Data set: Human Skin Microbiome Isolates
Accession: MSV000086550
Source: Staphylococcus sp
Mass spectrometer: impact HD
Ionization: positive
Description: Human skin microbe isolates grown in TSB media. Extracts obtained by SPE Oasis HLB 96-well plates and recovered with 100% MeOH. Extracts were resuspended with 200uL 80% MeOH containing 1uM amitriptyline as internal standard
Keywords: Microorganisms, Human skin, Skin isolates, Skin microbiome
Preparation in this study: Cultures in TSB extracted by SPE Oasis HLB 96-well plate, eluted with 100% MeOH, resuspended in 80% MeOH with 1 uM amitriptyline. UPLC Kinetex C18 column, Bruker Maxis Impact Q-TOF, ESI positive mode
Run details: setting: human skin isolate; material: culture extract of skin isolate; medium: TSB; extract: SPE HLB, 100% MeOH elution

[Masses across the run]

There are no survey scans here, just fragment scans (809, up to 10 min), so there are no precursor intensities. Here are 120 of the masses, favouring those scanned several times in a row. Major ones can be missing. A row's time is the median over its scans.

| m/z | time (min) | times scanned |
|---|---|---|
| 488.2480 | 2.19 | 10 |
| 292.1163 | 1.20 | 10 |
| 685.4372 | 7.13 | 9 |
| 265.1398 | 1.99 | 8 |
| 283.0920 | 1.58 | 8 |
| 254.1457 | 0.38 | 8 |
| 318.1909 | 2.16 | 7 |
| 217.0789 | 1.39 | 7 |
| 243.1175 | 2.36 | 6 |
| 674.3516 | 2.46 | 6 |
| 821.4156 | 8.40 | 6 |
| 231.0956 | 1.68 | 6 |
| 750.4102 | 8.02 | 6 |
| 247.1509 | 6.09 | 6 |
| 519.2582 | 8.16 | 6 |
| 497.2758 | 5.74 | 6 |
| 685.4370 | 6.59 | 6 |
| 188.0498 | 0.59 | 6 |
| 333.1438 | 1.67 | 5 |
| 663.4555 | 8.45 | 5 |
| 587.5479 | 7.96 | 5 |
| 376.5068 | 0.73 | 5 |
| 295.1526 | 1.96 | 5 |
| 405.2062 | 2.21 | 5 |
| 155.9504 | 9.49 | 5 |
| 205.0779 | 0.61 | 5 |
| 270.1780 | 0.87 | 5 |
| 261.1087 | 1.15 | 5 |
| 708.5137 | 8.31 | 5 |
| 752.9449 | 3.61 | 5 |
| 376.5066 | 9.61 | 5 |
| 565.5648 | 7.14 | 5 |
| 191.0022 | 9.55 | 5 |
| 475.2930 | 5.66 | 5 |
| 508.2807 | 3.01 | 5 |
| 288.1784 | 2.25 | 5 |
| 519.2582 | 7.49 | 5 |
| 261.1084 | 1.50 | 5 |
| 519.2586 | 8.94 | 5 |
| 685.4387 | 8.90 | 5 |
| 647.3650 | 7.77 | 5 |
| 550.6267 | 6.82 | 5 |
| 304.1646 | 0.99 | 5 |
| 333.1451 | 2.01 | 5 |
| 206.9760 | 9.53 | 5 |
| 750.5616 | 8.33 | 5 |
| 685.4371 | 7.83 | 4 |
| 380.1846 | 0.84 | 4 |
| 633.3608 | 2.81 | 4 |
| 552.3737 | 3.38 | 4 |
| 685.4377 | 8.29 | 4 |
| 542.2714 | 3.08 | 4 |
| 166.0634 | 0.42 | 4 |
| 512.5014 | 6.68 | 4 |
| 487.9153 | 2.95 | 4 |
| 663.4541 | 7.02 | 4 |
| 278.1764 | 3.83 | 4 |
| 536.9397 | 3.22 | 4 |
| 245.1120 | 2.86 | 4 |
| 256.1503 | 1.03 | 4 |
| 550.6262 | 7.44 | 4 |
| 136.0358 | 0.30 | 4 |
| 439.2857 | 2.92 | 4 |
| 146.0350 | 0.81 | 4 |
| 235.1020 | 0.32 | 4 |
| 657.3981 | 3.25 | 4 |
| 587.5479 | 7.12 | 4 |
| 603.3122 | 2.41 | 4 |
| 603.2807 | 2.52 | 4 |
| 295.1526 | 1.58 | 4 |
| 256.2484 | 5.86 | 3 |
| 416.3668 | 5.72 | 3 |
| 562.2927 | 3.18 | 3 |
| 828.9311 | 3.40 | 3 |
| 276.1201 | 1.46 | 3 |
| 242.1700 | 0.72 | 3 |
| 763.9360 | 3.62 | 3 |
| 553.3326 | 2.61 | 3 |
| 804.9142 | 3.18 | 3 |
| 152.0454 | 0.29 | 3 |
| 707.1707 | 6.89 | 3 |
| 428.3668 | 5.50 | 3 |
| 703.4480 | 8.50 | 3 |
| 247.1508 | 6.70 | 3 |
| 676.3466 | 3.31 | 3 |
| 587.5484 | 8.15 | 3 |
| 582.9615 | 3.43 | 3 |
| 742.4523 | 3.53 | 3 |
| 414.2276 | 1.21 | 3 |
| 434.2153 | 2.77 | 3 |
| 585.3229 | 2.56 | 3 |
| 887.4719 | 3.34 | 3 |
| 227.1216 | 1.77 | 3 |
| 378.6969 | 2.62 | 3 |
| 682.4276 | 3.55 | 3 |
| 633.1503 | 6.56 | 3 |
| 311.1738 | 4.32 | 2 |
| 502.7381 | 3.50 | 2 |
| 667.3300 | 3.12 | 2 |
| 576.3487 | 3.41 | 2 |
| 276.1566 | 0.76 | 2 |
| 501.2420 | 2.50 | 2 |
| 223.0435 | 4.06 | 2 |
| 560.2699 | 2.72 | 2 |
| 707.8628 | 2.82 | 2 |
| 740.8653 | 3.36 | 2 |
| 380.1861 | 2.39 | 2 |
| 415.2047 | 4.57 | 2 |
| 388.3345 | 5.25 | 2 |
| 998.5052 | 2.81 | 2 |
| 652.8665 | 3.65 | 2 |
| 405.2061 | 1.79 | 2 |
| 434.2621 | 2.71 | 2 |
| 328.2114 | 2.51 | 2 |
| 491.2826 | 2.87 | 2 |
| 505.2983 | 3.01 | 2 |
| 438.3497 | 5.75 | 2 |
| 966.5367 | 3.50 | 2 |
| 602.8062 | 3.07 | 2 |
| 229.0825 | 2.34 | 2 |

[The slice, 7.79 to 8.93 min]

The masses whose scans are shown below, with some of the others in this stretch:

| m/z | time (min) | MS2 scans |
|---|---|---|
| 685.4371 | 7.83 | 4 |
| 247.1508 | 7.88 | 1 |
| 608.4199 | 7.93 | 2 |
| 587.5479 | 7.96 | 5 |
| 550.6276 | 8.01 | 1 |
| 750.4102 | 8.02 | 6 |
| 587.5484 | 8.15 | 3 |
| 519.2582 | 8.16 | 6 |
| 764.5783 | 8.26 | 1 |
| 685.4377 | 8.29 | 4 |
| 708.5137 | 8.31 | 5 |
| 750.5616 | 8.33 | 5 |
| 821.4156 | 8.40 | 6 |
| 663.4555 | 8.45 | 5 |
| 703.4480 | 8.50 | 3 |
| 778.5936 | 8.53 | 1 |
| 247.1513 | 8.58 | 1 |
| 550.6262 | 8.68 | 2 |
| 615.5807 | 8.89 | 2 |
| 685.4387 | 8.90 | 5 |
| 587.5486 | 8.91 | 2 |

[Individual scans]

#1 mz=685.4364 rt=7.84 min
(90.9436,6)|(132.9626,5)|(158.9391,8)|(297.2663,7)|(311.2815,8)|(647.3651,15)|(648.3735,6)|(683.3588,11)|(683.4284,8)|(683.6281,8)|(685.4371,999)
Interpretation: The ion is C42H63NaO4P+. Another ion of the same compound would help confirm this.

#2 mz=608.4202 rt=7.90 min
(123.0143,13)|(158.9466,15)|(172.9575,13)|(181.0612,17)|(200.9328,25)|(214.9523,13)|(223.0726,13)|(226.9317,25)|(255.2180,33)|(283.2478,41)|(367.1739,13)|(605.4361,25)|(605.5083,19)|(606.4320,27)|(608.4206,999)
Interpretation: Tentative composition C31H64NO6P2+. This scan alone may not settle the call.

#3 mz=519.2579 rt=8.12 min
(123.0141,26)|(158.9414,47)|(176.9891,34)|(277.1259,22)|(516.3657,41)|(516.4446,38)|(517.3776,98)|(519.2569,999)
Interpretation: Tentative composition C27H34F3N4O3+. This scan alone may not settle the call.

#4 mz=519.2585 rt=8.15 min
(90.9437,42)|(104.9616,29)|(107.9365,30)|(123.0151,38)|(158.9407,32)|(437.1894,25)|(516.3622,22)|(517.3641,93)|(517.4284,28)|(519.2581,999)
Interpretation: Tentative composition C27H34F3N4O3+. This scan alone may not settle the call.

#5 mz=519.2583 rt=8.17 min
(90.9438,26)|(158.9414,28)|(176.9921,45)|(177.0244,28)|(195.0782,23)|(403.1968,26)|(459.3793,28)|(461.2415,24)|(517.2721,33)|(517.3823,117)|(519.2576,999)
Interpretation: Tentative composition C27H34F3N4O3+. This scan alone may not settle the call.

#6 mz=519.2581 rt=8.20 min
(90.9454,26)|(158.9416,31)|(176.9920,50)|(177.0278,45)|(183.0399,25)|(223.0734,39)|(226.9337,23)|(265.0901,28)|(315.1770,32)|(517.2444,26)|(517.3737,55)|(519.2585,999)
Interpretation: Tentative composition C27H34F3N4O3+. This scan alone may not settle the call.

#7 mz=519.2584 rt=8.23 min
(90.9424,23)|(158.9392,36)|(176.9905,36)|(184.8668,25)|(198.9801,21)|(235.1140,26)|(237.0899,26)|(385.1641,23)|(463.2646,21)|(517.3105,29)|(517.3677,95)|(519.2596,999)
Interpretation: Tentative composition C27H34F3N4O3+. This scan alone may not settle the call.

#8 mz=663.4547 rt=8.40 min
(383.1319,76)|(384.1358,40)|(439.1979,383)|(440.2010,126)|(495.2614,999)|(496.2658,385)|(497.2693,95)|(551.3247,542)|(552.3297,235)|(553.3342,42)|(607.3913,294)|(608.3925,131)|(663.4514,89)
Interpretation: The ion is C42H64O4P+. This scan alone may not settle the call.

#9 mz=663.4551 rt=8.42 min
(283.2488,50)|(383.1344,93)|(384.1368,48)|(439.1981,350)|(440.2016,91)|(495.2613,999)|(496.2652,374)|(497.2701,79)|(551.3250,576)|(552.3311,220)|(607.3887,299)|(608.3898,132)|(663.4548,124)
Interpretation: The ion is C42H64O4P+. This scan alone may not settle the call.

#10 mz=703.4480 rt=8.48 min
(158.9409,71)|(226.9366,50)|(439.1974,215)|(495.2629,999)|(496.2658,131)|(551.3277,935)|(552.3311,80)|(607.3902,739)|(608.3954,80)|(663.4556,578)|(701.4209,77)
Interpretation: Tentative composition C42H65NaO5P+.
Fragment ions: 495.2629 = C28H41NaO4P+; 663.4556 = C42H64O4P+ (HNaO lost)

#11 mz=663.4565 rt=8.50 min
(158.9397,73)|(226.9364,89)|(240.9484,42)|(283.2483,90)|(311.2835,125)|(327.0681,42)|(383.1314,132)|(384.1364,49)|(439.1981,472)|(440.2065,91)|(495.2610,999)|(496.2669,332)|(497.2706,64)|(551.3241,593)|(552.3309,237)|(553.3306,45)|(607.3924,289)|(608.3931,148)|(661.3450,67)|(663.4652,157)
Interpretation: The ion is C42H64O4P+. This scan alone may not settle the call.

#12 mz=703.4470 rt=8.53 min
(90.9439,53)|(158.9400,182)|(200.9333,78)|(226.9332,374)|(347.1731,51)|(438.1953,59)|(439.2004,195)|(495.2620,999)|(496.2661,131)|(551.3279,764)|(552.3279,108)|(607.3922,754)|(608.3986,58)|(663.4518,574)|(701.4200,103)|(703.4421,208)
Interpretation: Tentative composition C42H65NaO5P+.
Fragment ions: 439.2004 = C24H33NaO4P+; 495.2620 = C28H41NaO4P+; 607.3922 = C38H56O4P+ (C4H9NaO lost); 703.4421 = C42H65NaO5P+ (precursor)

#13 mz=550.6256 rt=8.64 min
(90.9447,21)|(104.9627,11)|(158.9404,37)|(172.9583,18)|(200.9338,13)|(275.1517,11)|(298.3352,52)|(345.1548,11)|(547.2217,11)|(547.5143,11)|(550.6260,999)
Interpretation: Reads as inorganic or metal-containing ion.

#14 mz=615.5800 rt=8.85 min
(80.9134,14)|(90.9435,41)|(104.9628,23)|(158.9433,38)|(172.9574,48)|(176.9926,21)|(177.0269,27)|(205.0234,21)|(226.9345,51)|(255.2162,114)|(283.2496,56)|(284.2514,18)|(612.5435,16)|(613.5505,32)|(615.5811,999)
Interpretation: Reads as inorganic or metal-containing ion.

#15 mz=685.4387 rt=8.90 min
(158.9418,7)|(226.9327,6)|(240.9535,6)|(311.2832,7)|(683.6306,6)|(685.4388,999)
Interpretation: Tentative composition C42H63NaO4P+. Another ion of the same compound would help confirm this.

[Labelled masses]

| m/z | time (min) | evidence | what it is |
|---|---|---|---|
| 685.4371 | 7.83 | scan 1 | probably C42H63NaO4P+ |
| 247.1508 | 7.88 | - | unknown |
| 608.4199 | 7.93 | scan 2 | tentatively C31H64NO6P2+ |
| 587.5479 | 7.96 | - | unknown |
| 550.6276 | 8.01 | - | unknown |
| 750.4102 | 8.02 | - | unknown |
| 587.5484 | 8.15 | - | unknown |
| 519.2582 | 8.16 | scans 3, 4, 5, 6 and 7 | tentatively C27H34F3N4O3+ |
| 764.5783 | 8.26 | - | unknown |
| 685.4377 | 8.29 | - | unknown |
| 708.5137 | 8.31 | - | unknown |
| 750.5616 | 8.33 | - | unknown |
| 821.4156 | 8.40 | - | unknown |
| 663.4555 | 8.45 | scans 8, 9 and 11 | probably C42H64O4P+ |
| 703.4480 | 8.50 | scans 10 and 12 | tentatively C42H65NaO5P+ |
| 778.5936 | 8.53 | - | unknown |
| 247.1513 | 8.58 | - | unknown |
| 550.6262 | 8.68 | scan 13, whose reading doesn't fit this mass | unknown |
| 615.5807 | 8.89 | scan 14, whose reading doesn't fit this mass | unknown |
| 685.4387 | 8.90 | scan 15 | tentatively C42H63NaO4P+ |
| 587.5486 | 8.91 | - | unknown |